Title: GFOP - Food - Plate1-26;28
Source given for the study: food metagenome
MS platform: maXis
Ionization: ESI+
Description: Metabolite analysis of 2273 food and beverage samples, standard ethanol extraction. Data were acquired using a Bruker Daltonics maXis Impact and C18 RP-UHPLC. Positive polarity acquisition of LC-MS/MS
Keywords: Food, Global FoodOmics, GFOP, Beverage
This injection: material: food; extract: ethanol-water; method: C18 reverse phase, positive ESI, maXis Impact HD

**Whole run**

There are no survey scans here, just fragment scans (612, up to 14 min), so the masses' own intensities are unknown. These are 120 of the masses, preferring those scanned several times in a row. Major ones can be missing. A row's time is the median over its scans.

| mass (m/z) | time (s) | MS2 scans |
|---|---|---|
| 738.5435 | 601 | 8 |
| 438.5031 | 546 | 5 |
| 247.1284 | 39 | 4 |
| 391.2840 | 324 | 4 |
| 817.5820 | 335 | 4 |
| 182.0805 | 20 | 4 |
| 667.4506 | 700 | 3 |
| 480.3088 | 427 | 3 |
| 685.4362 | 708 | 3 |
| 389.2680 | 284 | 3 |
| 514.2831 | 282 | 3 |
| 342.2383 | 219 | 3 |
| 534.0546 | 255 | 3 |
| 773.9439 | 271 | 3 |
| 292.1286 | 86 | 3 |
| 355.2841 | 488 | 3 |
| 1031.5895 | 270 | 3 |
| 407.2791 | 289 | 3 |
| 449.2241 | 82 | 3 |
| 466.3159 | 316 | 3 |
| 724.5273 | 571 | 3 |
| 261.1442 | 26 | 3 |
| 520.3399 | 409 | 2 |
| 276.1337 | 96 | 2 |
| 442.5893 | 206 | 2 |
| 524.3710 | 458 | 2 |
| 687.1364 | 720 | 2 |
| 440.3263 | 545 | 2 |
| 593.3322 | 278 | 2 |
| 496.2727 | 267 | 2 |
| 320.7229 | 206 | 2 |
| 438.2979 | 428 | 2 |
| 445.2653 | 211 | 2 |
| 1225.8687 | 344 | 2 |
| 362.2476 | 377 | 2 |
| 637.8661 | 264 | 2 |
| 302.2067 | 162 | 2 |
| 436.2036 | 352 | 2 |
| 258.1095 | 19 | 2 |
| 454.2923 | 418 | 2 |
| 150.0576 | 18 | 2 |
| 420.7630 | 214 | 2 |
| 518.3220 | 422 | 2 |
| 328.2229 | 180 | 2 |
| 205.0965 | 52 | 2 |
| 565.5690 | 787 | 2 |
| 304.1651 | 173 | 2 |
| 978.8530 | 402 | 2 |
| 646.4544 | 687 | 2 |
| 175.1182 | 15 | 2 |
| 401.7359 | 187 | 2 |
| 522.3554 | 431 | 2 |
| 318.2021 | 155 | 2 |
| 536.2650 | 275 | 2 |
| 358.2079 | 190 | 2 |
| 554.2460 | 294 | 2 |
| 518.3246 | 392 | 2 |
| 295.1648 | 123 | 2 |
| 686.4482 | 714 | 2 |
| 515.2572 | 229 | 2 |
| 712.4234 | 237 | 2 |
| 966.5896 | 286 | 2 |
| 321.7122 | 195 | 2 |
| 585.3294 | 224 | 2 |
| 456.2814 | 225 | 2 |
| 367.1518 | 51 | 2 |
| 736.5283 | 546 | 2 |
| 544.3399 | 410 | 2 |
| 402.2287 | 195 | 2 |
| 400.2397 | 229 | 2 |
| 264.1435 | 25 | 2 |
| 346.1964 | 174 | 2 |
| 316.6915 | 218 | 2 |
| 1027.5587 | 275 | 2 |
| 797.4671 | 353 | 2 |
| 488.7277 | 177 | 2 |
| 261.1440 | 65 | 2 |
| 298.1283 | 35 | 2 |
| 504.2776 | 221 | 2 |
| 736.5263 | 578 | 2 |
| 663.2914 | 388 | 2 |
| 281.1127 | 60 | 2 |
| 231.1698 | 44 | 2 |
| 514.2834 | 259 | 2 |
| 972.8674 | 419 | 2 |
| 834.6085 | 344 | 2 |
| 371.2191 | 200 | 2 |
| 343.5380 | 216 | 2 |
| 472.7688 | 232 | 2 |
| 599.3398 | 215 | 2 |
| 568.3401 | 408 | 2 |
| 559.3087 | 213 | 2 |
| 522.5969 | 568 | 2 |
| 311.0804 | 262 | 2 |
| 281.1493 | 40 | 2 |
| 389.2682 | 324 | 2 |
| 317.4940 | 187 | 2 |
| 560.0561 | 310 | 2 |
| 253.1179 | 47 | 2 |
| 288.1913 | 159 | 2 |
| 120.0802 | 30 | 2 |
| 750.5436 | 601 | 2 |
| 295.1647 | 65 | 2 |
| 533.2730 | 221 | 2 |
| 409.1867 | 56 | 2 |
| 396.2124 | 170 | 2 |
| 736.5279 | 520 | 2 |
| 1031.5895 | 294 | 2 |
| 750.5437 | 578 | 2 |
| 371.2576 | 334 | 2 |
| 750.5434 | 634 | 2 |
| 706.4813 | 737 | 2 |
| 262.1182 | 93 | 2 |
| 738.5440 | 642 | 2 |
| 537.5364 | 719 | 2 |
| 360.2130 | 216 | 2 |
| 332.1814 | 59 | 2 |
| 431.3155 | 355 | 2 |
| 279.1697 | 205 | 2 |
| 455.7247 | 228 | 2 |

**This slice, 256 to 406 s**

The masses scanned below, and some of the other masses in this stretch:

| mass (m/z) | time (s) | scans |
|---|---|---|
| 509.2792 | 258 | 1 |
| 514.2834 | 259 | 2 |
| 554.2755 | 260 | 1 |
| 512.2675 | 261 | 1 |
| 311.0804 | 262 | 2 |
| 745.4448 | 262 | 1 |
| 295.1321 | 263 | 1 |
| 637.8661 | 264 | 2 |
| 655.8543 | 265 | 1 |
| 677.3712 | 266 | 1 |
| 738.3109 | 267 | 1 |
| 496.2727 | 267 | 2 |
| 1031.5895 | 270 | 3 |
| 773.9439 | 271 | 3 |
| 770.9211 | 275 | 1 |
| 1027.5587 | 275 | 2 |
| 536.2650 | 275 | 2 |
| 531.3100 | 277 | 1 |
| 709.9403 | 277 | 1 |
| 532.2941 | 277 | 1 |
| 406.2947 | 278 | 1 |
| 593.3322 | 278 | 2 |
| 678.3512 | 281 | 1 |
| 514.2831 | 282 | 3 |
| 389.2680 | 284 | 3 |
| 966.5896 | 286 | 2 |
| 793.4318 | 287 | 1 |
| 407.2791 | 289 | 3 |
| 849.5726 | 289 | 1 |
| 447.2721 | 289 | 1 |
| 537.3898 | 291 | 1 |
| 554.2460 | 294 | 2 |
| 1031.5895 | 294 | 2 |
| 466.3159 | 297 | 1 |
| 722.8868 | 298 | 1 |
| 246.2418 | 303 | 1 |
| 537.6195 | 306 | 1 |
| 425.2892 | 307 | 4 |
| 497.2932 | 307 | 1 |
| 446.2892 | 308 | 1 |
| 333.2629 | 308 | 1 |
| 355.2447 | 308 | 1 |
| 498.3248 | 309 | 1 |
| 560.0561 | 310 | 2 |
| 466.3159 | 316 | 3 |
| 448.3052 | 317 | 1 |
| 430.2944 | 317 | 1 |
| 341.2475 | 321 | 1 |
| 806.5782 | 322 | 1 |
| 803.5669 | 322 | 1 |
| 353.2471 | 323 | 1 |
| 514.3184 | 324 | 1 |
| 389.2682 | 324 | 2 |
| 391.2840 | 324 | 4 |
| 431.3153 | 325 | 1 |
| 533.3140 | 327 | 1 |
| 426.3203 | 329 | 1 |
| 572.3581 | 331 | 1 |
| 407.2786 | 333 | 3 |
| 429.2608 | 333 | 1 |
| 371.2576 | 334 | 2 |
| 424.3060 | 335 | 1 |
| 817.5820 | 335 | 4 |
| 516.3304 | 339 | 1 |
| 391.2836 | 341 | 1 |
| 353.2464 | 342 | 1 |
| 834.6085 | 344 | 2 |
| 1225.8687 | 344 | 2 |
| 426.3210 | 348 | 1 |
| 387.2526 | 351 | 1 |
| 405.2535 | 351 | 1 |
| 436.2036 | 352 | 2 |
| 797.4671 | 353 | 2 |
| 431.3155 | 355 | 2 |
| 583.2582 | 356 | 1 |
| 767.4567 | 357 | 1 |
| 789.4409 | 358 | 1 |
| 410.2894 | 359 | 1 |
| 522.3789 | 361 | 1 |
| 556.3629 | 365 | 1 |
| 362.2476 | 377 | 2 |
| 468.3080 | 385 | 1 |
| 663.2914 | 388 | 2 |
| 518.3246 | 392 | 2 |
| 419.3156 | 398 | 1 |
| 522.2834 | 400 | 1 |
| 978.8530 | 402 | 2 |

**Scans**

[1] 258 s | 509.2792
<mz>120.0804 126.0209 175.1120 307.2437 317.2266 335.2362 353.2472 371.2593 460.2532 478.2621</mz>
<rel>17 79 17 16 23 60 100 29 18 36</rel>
No confident match or formula.

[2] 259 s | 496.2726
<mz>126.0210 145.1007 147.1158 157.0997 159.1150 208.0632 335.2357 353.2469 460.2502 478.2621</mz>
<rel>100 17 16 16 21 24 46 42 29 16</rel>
Likely formula C26H41NO6S ([M+H]+, ion C26H42NO6S+). Confidence 0.81. Likely class: Steroids and steroid derivatives.
Assigned peaks: 126.0210: C2H8NO3S+; 145.1007: C11H13+; 147.1158: C11H15+; 157.0997: C12H13+; 208.0632: C7H14NO4S+; 335.2357: C24H31O+; 353.2469: C24H33O2+; 460.2502: C26H38NO4S+ (loss of 2 H2O); 478.2621: C26H40NO5S+ (loss of H2O)

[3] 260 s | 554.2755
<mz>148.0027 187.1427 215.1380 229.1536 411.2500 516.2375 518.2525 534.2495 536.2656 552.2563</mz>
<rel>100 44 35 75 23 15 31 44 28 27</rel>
Likely formula C26H45NO8S ([M+Na]+, ion C26H45NNaO8S+). Confidence 0.98.
Assigned peaks: 536.2656: C26H43NNaO7S+ (loss of H2O)
Structure candidates for C26H45NO8S [M+Na]+, most likely first: 0.07 CC(CCC(=O)NCCS(=O)(=O)O)C1CCC2C3C(O)C(O)C4CC(O)CCC4(C)C3CC(O)C12C (in silico); 0.06 CC(CCC(=O)NCCS(=O)(=O)O)C1CCC2(O)C3C(O)CC4CC(O)CC(O)C4(C)C3CCC12C; 0.05 CC(CCC(=O)NCCS(=O)(=O)O)C1CCC2C3C(O)CC4C(O)C(O)CCC4(C)C3CC(O)C12C; 0.82 other

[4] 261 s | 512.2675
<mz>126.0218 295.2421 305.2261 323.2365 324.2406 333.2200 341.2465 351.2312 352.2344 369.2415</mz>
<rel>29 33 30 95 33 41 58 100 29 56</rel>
Likely formula C26H41NO7S ([M+H]+, ion C26H42NO7S+). Confidence 0.74.
Assigned peaks: 126.0218: C2H8NO3S+; 295.2421: C22H31+; 305.2261: C23H29+; 323.2365: C23H31O+; 333.2200: C24H29O+; 341.2465: C23H33O2+; 351.2312: C24H31O2+; 369.2415: C24H33O3+

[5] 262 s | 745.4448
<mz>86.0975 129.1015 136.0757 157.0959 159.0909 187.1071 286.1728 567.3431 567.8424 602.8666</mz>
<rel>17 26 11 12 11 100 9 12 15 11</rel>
Fragments with one fitting formula: 159.0909 C10H11N2+, 136.0757 C8H10NO+.

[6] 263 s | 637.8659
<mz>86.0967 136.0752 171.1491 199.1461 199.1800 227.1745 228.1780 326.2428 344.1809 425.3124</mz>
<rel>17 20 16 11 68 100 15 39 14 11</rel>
Fragments with one fitting formula: 171.1491 C9H19N2O+, 136.0752 C8H10NO+, 86.0967 C5H12N+.

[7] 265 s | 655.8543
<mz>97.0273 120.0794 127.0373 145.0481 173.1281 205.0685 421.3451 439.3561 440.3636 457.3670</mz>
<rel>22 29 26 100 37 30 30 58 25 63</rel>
Fragments with one fitting formula: 173.1281 C8H17N2O2+.

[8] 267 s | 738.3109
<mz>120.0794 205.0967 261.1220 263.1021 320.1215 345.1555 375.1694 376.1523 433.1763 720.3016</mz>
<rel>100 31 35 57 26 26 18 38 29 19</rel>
Ion C39H39F3N9O3+; neutral C39H38F3N9O3, RDBE 24; structure open.
Assigned peaks: 720.3016: C39H37F3N9O2+ (loss of H2O)

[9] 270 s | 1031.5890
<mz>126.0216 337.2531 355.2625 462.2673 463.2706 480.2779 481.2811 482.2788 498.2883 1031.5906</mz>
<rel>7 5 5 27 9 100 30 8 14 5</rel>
Ion formula C52H91N2O14S2+; adduct and structure open. Confidence 1.00.
Assigned peaks: 126.0216: C2H8NO3S+; 337.2531: C21H37OS+; 355.2625: C24H35O2+; 1031.5906: C52H91N2O14S2+ precursor

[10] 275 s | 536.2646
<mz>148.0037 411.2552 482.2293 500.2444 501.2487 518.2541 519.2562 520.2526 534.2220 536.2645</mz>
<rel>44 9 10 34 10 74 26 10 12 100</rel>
Likely formula C26H43NO7S ([M+Na]+, ion C26H43NNaO7S+). Confidence 0.94.
Assigned peaks: 148.0037: C2H7NNaO3S+; 411.2552: C23H39O4S+; 518.2541: C26H41NNaO6S+ (loss of H2O); 536.2645: C26H43NNaO7S+ precursor

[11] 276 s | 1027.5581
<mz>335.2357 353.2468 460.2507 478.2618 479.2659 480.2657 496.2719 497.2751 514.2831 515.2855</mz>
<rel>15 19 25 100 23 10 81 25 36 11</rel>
Elutes with scan 10, and together they fit one molecule, C26H43NO7S, as [M+Na]+ there and [2M+H]+ here. So this ion is probably C52H87N2O14S2+.

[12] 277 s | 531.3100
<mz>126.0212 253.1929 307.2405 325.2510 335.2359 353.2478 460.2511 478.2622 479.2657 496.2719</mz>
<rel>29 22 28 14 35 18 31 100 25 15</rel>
Comes out with scan 10, and together they fit one molecule, C26H43NO7S, as [M+Na]+ there and [M+NH4]+ here. The ion is then C26H47N2O7S+.
Assigned peaks: 126.0212: C2H8NO3S+; 253.1929: C19H25+; 325.2510: C23H33O+; 460.2511: C26H38NO4S+; 478.2622: C26H40NO5S+ (loss of 2 H2O + NH3); 496.2719: C26H42NO6S+ (loss of H2O + NH3)

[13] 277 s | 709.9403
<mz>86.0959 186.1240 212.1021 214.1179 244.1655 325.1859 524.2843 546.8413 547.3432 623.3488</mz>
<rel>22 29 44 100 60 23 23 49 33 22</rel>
Fragments with one fitting formula: 86.0959 C5H12N+.

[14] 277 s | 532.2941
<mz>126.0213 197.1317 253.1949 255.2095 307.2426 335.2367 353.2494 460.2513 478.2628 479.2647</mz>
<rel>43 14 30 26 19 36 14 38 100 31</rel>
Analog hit: a known compound | CC(CCC(O)C(C)C(=O)NCCS(=O)(=O)O)C1CCC2C3C(O)CC4CC(O)CCC4(C)C3CC(O)C12C | [M+H]+ | delta -42.0470 | -C3H6. Ion C26H46NO8S+, neutral C26H45NO8S. The link is tentative.
Assigned peaks: 126.0213: C2H8NO3S+; 197.1317: C15H17+; 253.1949: C19H25+; 255.2095: C19H27+; 335.2367: C24H31O+; 353.2494: C21H37O2S+; 460.2513: C26H38NO4S+; 478.2628: C26H40NO5S+ (loss of 3 H2O)

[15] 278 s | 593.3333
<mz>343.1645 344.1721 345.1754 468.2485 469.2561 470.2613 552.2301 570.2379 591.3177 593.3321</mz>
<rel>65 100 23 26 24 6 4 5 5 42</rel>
Likely formula C33H44N4O6 ([M+H]+, ion C33H45N4O6+). Confidence 0.87.
Assigned peaks: 343.1645: C19H23N2O4+; 344.1721: C19H24N2O4+•; 468.2485: C26H34N3O5+; 469.2561: C28H37O6+; 593.3321: C33H45N4O6+ precursor
Structure candidates for C33H44N4O6 [M+H]+, most likely first: 0.12 CCC1=C(C)C(=O)NC1CC1=NC(=Cc2[nH]c(CC3NC(=O)C(CC)C3C)c(C)c2CCC(=O)O)C(CCC(=O)O)=C1C (in silico); 0.04 CCC=C(C)C(Cc1[nH]c(C=C2N=C(CC3NC(=O)C(C)=C3CC)C(C)=C2CCC(=O)O)c(CCC(=O)O)c1C)NC=O; 0.84 other

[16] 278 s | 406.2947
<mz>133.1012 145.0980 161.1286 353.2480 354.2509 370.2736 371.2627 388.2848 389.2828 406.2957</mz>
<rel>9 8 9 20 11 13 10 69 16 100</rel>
Ion formula C24H40NO4+; adduct and structure open. This ion alone may not settle the call. Confidence 0.94.
Assigned peaks: 133.1012: C10H13+; 370.2736: C24H36NO2+ (loss of 2 H2O); 388.2848: C24H38NO3+ (loss of H2O); 406.2957: C24H40NO4+ precursor

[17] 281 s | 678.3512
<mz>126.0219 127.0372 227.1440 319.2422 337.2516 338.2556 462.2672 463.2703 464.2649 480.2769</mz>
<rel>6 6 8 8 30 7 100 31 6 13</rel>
Likely formula C32H55NO12S ([M+H]+, ion C32H56NO12S+). Confidence 0.93.
Assigned peaks: 126.0219: C2H8NO3S+; 319.2422: C24H31+; 337.2516: C24H33O+; 462.2672: C22H40NO9+
Structure candidates for C32H55NO12S [M+H]+, most likely first: 0.43 CC(CCC(=O)NCCS(=O)(=O)O)C1CCC2C3C(O)CC4CC(OC5OC(CO)C(O)C(O)C5O)CCC4(C)C3CC(O)C12C; 0.57 other

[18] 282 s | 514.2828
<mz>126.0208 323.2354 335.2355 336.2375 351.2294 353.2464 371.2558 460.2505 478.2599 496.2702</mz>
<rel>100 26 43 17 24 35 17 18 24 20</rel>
Likely formula C26H43NO7S ([M+H]+, ion C26H44NO7S+). Confidence 0.87.
Assigned peaks: 126.0208: C2H8NO3S+; 323.2354: C23H31O+; 335.2355: C24H31O+; 351.2294: C24H31O2+; 353.2464: C24H33O2+; 371.2558: C24H35O3+; 460.2505: C26H38NO4S+ (loss of 3 H2O); 478.2599: C26H40NO5S+ (loss of 2 H2O); 496.2702: C26H42NO6S+ (loss of H2O)
Structure candidates for C26H43NO7S [M+H]+, most likely first: 0.12 CC(CCC(=O)NCCS(=O)(=O)O)C1CCC2C3C(=O)C(O)C4CC(O)CCC4(C)C3CCC12C (in silico); 0.05 7-oxo-taurodeoxycholate, CC(CCC(=O)NCCS(=O)(=O)O)C1CCC2C3C(=O)CC4CC(O)CCC4(C)C3CC(O)C12C; 0.83 other

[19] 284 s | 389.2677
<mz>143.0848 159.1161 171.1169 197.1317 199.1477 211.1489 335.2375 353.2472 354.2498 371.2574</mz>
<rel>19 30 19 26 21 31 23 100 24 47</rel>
3alpha,6beta,7beta,12alpha-Tetrahydroxy-5beta-cholan-24-oic Acid, C24H40O6, [M+H-2H2O]+, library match (level 2). SMILES CC(CCC(=O)O)C1CCC2C3C(O)C(O)C4CC(O)CCC4(C)C3CC(O)C12C Alternative with the same formula: 1beta-Hydroxycholic acid (CC(CCC(=O)O)C1CCC2C3C(O)CC4CC(O)CC(O)C4(C)C3CC(O)C12C).
Assigned peaks: 143.0848: C11H11+; 159.1161: C12H15+; 171.1169: C13H15+; 197.1317: C15H17+; 199.1477: C15H19+; 353.2472: C24H33O2+ (loss of 2 H2O); 371.2574: C24H35O3+ (loss of H2O)

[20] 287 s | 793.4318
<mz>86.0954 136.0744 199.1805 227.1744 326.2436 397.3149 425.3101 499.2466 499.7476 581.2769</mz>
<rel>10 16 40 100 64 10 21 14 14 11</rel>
Fragments with one fitting formula: 86.0954 C5H12N+.

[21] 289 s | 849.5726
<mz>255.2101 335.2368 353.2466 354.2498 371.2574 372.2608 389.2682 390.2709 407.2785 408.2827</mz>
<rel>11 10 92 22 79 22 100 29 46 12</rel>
Ion formula C48H81O12+; adduct and structure open. Confidence 0.99. Likely class: Steroids and steroid derivatives.
Assigned peaks: 255.2101: C19H27+; 335.2368: C24H31O+; 353.2466: C24H33O2+; 371.2574: C24H35O3+; 389.2682: C24H37O4+; 407.2785: C24H39O5+

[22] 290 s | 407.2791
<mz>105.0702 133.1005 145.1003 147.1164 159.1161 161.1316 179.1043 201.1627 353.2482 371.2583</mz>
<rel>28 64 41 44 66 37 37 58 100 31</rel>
Elutes with scan 19, and the two masses fit one molecule, C24H40O6, as [M+H-2H2O]+ there and [M+H-H2O]+ here. That would make the ion C24H39O5+.
Assigned peaks: 105.0702: C8H9+; 133.1005: C10H13+; 145.1003: C11H13+; 147.1164: C11H15+; 159.1161: C12H15+; 161.1316: C12H17+; 201.1627: C15H21+; 371.2583: C24H35O3+ (loss of 2 H2O)

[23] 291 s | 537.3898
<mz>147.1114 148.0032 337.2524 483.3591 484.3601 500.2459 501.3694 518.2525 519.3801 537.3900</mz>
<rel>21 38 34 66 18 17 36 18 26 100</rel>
Likely formula C30H52N2O6 ([M+H]+, ion C30H53N2O6+).

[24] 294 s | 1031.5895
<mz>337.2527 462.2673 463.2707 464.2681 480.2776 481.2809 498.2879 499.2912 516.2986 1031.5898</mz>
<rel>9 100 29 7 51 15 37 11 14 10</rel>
Ion formula C52H91N2O14S2+; adduct and structure open. Confidence 1.00.
Assigned peaks: 337.2527: C24H33O+; 1031.5898: C52H91N2O14S2+ precursor

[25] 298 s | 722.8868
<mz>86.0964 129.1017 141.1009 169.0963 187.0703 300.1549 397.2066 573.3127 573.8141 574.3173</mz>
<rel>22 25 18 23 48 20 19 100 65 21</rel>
Fragments with one fitting formula: 86.0964 C5H12N+.

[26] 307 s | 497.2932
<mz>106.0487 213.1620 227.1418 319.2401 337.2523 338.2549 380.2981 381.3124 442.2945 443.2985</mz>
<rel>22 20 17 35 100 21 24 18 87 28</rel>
Fragments with one fitting formula: 106.0487 C3H8NO3+.

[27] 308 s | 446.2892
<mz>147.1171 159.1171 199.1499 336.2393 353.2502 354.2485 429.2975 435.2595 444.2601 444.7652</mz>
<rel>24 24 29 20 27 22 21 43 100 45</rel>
Not annotated.

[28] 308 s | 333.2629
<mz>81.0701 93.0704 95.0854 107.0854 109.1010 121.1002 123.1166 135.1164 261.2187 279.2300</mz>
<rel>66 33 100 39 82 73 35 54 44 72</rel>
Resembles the [M+H]+ spectrum of 13,14-dihydro Prostaglandin F1-alpha (CCCCCC(O)CCC1C(O)CC(O)C1CCCCCCC(=O)O, m/z 359.2792); the precursor differs by -C2H2. Formula C18H36O5, [M+H]+. Suggests C2H2 fewer. Treat the relationship as a lead only.
Assigned peaks: 81.0701: C6H9+; 93.0704: C7H9+; 95.0854: C7H11+; 107.0854: C8H11+; 109.1010: C8H13+; 121.1002: C9H13+; 123.1166: C9H15+; 135.1164: C10H15+; 279.2300: C18H31O2+ (loss of 3 H2O)

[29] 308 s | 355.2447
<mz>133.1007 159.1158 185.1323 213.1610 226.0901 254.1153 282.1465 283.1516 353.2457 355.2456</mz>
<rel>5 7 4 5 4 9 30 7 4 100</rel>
Comes out with scan 28, and together they fit one molecule, C18H36O5, as [M+H]+ there and [M+Na]+ here. So this ion is probably C18H36NaO5+.

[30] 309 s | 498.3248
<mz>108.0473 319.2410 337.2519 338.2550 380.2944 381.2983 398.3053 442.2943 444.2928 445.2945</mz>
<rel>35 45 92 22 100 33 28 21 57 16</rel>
[M+H]+ of C27H47NO5S; best candidate, uncertain: CC(CCC(=O)NCCS(C)=O)C1CCC2C3C(O)CC4CC(O)CCC4(C)C3CC(O)C12C. Confidence 0.51.
Assigned peaks: 108.0473: C3H10NOS+; 319.2410: C24H31+; 337.2519: C24H33O+; 380.2944: C26H38NO+; 444.2928: C27H42NO2S+ (loss of 3 H2O)
Structure candidates for C27H47NO5S [M+H]+, most likely first: 0.51 CC(CCC(=O)NCCS(C)=O)C1CCC2C3C(O)CC4CC(O)CCC4(C)C3CC(O)C12C; 0.49 other

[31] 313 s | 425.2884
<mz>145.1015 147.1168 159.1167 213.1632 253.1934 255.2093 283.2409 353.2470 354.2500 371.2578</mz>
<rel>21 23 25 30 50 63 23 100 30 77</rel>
Likely formula C24H40O6 ([M+H]+, ion C24H41O6+). Confidence 0.91.
Assigned peaks: 145.1015: C11H13+; 147.1168: C11H15+; 159.1167: C12H15+; 213.1632: C16H21+; 283.2409: C21H31+; 353.2470: C24H33O2+; 371.2578: C24H35O3+ (loss of 3 H2O)

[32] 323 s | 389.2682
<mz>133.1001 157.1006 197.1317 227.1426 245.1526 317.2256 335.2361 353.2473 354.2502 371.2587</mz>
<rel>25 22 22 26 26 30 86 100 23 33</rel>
Likely 7-Ketodeoxycholic acid, CC(CCC(=O)O)C1CCC2C3C(=O)CC4CC(O)CCC4(C)C3CC(O)C12C (C24H38O5, [M+H-H2O]+). Confidence 0.74.
Assigned peaks: 133.1001: C10H13+; 157.1006: C12H13+; 197.1317: C15H17+; 227.1426: C16H19O+; 245.1526: C16H21O2+; 317.2256: C24H29+; 335.2361: C24H31O+ (loss of 3 H2O); 353.2473: C24H33O2+ (loss of 2 H2O)
Structure candidates, most likely first: 0.74 7-Ketodeoxycholic acid, CC(CCC(=O)O)C1CCC2C3C(=O)CC4CC(O)CCC4(C)C3CC(O)C12C as [M+H-H2O]+; 0.04 9(11),(5beta)-Cholenic acid-3alpha-ol-12-one, CC(CCC(=O)O)C1CCC2C3CCC4CC(O)CCC4(C)C3=CC(=O)C12C as [M+H]+; 0.22 other

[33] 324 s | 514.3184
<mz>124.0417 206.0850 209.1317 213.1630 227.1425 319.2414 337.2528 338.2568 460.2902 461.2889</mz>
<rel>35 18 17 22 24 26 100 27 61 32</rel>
Likely formula C27H47NO6S ([M+H]+, ion C27H48NO6S+). Confidence 0.88. Likely class: Steroids and steroid derivatives.
Assigned peaks: 124.0417: C3H10NO2S+; 209.1317: C16H17+; 213.1630: C16H21+; 227.1425: C16H19O+; 319.2414: C24H31+; 337.2528: C24H33O+
Structure candidates for C27H47NO6S [M+H]+, most likely first: 0.48 CC(CCC(=O)NCCS(C)(=O)=O)C1CCC2C3C(O)CC4CC(O)CCC4(C)C3CC(O)C12C; 0.03 CC(CCC(=O)NCC(C)S(=O)(=O)O)C1CCC2C3CCC4CC(O)CCC4(C)C3CC(O)C12C; 0.49 other

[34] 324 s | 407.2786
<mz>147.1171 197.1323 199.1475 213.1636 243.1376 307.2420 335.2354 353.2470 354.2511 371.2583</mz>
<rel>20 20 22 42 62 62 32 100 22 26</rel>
Putatively 3-alpha-7-beta-12-keto (C24H38O5, [M+H]+): O=C(O)CCC(C)C1CCC2C3C(O)CC4CC(O)CCC4(C)C3CC(=O)C12C.
Assigned peaks: 147.1171: C11H15+; 197.1323: C15H17+; 199.1475: C15H19+; 213.1636: C16H21+; 307.2420: C23H31+; 335.2354: C24H31O+; 353.2470: C24H33O2+ (loss of 3 H2O); 371.2583: C24H35O3+ (loss of 2 H2O)

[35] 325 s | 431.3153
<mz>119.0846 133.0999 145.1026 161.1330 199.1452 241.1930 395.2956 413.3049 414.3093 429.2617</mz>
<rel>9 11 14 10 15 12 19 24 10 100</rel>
Ion formula C27H43O4+; adduct and structure open.

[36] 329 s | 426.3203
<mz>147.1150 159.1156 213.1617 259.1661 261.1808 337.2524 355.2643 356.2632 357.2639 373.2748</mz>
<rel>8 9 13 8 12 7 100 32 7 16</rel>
Fragments with one fitting formula: 159.1156 C12H15+.

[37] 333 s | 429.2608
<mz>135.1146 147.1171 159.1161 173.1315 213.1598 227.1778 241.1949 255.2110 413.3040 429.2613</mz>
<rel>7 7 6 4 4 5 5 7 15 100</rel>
Comes out with scan 34, and the two masses fit one molecule, C24H38O5, as [M+H]+ there and [M+Na]+ here. The ion is then C24H38NaO5+.
Assigned peaks: 147.1171: C11H15+; 159.1161: C12H15+; 173.1315: C13H17+; 227.1778: C17H23+; 241.1949: C18H25+; 255.2110: C19H27+; 429.2613: C24H38NaO5+ precursor

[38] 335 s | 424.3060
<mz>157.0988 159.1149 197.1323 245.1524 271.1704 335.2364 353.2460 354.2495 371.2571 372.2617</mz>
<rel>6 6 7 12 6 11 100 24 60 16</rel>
Appears at about the same time as scan 34, and the two masses fit one molecule, C24H38O5, as [M+H]+ there and [M+NH4]+ here. Going by this scan only: [M+NH4]+ of C24H38O5; probably 3-Dehydrocholic acid, CC(CCC(=O)O)C1CCC2C3C(O)CC4CC(=O)CCC4(C)C3CC(O)C12C or a near isomer. Confidence 0.84.
Assigned peaks: 197.1323: C15H17+; 335.2364: C24H31O+; 353.2460: C24H33O2+; 371.2571: C24H35O3+ (loss of 2 H2O + NH3)
Structure candidates for C24H38O5 [M+NH4]+, most likely first: 0.38 3-Dehydrocholic acid, CC(CCC(=O)O)C1CCC2C3C(O)CC4CC(=O)CCC4(C)C3CC(O)C12C; 0.62 other

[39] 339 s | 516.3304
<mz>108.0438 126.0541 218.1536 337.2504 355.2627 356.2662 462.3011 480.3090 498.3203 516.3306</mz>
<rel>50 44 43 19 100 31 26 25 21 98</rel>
Mass differences fit H2O to 498.3203, 2 H2O to 480.3090. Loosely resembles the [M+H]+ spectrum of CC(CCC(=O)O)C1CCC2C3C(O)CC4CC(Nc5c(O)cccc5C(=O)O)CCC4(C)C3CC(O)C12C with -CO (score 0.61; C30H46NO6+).

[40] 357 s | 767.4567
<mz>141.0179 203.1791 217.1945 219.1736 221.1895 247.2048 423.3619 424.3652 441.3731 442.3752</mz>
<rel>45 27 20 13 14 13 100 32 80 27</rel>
[M+H]+ of C41H66O13; probably Soyasaponin IV, CC1(C)CC(O)C2(C)CCC3(C)C(=CCC4C5(C)CCC(OC6OC(C(=O)O)C(O)C(O)C6OC6OCC(O)C(O)C6O)C(C)(CO)C5CCC43C)C2C1 or a near isomer. Confidence 0.85.
Assigned peaks: 141.0179: C6H5O4+; 203.1791: C15H23+; 217.1945: C16H25+; 219.1736: C15H23O+; 221.1895: C15H25O+; 247.2048: C17H27O+; 423.3619: C30H47O+; 441.3731: C30H49O2+
Structure candidates for C41H66O13 [M+H]+, most likely first: 0.31 Soyasaponin IV, CC1(C)CC(O)C2(C)CCC3(C)C(=CCC4C5(C)CCC(OC6OC(C(=O)O)C(O)C(O)C6OC6OCC(O)C(O)C6O)C(C)(CO)C5CCC43C)C2C1; 0.05 CC1(C)CC(O)C2(C)CCC3(C)C(=CCC4C5(C)CCC(OC6OC(C(=O)O)C(O)C(O)C6OC6OC(CO)C(O)C6O)C(C)(CO)C5CCC43C)C2C1; 0.64 other

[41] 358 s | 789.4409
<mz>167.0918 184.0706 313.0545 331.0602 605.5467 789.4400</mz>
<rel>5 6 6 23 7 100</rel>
Elutes with scan 40, and the two masses fit one molecule, C41H66O13, as [M+H]+ there and [M+Na]+ here. So this ion is probably C41H66NaO13+.
Assigned peaks: 167.0918: C6H15O5+; 313.0545: C13H13O9+; 331.0602: C20H11O5+; 789.4400: C41H66NaO13+ precursor
Structure candidates for C41H66O13 [M+Na]+, most likely first: 0.11 Soyasaponin IV, CC1(C)CC(O)C2(C)CCC3(C)C(=CCC4C5(C)CCC(OC6OC(C(=O)O)C(O)C(O)C6OC6OCC(O)C(O)C6O)C(C)(CO)C5CCC43C)C2C1; 0.89 other

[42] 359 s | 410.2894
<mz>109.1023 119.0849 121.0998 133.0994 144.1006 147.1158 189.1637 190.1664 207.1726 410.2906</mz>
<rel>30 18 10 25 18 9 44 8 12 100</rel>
Likely formula C23H39NO5 ([M+H]+, ion C23H40NO5+). Confidence 0.78.
Assigned peaks: 119.0849: C9H11+; 121.0998: C9H13+; 144.1006: C7H14NO2+; 147.1158: C11H15+; 189.1637: C14H21+; 207.1726: C14H23O+; 410.2906: C23H40NO5+ precursor

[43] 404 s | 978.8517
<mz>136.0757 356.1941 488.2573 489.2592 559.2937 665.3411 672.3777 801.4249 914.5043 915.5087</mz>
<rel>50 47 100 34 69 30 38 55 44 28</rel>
Fragments with one fitting formula: 136.0757 C8H10NO+.

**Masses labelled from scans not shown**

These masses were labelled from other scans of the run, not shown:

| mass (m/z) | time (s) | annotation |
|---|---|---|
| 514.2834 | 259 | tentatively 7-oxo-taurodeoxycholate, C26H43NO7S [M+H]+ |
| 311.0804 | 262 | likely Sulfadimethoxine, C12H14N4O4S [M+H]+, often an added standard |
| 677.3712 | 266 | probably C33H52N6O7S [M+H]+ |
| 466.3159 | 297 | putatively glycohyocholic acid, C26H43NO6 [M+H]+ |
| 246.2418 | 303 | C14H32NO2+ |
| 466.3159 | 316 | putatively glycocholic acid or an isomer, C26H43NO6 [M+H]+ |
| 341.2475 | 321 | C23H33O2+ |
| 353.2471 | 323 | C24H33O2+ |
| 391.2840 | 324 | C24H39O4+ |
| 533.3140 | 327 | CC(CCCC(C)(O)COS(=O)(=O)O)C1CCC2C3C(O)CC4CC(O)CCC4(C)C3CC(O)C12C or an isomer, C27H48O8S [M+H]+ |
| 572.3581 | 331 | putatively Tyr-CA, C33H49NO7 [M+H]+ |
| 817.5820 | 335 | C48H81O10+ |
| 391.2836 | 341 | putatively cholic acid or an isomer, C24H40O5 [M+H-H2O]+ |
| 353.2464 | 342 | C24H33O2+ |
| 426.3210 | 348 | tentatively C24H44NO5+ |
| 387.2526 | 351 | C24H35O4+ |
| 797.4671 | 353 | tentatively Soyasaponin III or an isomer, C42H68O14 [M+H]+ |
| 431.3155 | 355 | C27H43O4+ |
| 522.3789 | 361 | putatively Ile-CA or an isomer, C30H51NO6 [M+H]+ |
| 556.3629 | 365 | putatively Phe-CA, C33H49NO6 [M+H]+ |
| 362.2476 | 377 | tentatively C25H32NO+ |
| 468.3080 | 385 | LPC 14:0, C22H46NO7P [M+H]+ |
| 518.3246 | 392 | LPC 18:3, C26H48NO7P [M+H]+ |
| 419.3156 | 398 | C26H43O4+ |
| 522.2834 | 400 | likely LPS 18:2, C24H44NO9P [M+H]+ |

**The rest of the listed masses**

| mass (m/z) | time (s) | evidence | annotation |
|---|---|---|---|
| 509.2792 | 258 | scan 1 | not assigned |
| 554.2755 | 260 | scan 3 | probably C26H45NO8S [M+Na]+ |
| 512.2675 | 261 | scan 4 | probably C26H41NO7S [M+H]+ |
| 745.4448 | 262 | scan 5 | not assigned |
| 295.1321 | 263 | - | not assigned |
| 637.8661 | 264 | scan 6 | not assigned |
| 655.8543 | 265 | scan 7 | not assigned |
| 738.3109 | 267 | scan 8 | C39H39F3N9O3+ |
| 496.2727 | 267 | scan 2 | probably C26H41NO6S [M+H]+ |
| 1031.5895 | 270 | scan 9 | C52H91N2O14S2+ |
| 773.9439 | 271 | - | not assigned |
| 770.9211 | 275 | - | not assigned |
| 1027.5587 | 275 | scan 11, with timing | probably [2M+H]+ of the molecule that gives 531.3100 (C26H43NO7S) |
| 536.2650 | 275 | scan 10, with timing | probably [M+Na]+ of the molecule that gives 531.3100 (C26H43NO7S) |
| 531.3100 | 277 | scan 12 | probably C26H43NO7S [M+NH4]+ |
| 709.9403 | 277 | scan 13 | not assigned |
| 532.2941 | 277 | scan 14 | probably C26H45NO8S [M+H]+ |
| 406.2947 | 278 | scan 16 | probably C24H40NO4+ |
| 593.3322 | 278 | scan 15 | probably C33H44N4O6 [M+H]+ |
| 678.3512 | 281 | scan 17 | probably C32H55NO12S [M+H]+ |
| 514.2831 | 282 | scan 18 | probably C26H43NO7S [M+H]+ |
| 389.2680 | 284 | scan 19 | putatively 3alpha,6beta,7beta,12alpha-Tetrahydroxy-5beta-cholan-24-oic Acid or an isomer, C24H40O6 [M+H-2H2O]+ |
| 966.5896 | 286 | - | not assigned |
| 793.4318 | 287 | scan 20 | not assigned |
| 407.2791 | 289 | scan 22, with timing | probably [M+H-H2O]+ of the molecule that gives 389.2680 (C24H40O6) |
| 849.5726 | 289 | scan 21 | C48H81O12+ |
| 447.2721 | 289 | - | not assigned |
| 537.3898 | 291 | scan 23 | probably C30H52N2O6 [M+H]+ |
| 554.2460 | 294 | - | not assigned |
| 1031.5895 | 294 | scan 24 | C52H91N2O14S2+ |
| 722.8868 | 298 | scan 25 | not assigned |
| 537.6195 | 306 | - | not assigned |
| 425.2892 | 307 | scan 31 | probably C24H40O6 [M+H]+ |
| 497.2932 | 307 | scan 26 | not assigned |
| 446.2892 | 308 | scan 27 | not assigned |
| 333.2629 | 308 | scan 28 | probably C18H36O5 [M+H]+ |
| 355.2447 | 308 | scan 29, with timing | probably [M+Na]+ of the molecule that gives 333.2629 (C18H36O5) |
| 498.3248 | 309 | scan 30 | tentatively CC(CCC(=O)NCCS(C)=O)C1CCC2C3C(O)CC4CC(O)CCC4(C)C3CC(O)C12C, C27H47NO5S [M+H]+ |
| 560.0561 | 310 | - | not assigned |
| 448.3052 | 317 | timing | probably [M+H-H2O]+ of the molecule that gives 466.3159 (putatively glycocholic acid or an isomer) |
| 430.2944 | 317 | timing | probably [M+H-2H2O]+ of the molecule that gives 466.3159 (putatively glycocholic acid or an isomer) |
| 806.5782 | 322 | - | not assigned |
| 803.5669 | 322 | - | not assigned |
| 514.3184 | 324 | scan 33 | probably C27H47NO6S [M+H]+ |
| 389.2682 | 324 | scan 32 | likely 7-Ketodeoxycholic acid, C24H38O5 [M+H-H2O]+ |
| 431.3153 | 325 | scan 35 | probably C27H43O4+ |
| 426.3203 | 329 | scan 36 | not assigned |
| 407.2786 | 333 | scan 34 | putatively 3-alpha-7-beta-12-keto, C24H38O5 [M+H]+ |
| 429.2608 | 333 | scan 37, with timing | probably [M+Na]+ of the molecule that gives 407.2786 (putatively 3-alpha-7-beta-12-keto) |
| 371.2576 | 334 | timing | probably [M+H-2H2O]+ of the molecule that gives 407.2786 (putatively 3-alpha-7-beta-12-keto) |
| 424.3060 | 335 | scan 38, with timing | likely 3-Dehydrocholic acid or an isomer, C24H38O5 [M+NH4]+, though it may just be [M+NH4]+ of the molecule that gives 407.2786 (putatively 3-alpha-7-beta-12-keto) |
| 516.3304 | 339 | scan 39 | not assigned |
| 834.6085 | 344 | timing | probably [2M+NH4]+ of the molecule that gives 391.2836 (putatively cholic acid or an isomer) |
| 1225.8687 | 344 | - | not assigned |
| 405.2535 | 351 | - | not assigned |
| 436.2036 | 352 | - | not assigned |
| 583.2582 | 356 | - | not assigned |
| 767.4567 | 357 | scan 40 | likely Soyasaponin IV or an isomer, C41H66O13 [M+H]+ |
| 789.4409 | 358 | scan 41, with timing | probably [M+Na]+ of the molecule that gives 767.4567 (likely Soyasaponin IV or an isomer) |
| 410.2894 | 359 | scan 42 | probably C23H39NO5 [M+H]+ |
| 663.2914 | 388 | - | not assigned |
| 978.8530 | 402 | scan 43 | not assigned |

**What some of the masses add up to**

- At 277 s, 3 masses probably come from one molecule, C26H43NO7S: 531.3100 [M+NH4]+, 536.2650 [M+Na]+ and 1027.5587 [2M+H]+.
- At 284 s, 2 masses probably come from one molecule, putatively 3alpha,6beta,7beta,12alpha-Tetrahydroxy-5beta-cholan-24-oic Acid or an isomer (C24H40O6): 389.2680 [M+H-2H2O]+ and 407.2791 [M+H-H2O]+.
- At 308 s, 2 masses probably come from one molecule, C18H36O5: 333.2629 [M+H]+ and 355.2447 [M+Na]+.
- At 316 s, 3 masses probably come from one molecule, putatively glycocholic acid or an isomer (C26H43NO6): 466.3159 [M+H]+, 448.3052 [M+H-H2O]+ and 430.2944 [M+H-2H2O]+.
- At 333 s, 3 masses probably come from one molecule, putatively 3-alpha-7-beta-12-keto (C24H38O5): 407.2786 [M+H]+, 429.2608 [M+Na]+ and 371.2576 [M+H-2H2O]+.
- At 341 s, 2 masses probably come from one molecule, putatively cholic acid or an isomer (C24H40O5): 391.2836 [M+H-H2O]+ and 834.6085 [2M+NH4]+.
- At 357 s, 2 masses probably come from one molecule, likely Soyasaponin IV or an isomer (C41H66O13): 767.4567 [M+H]+ and 789.4409 [M+Na]+.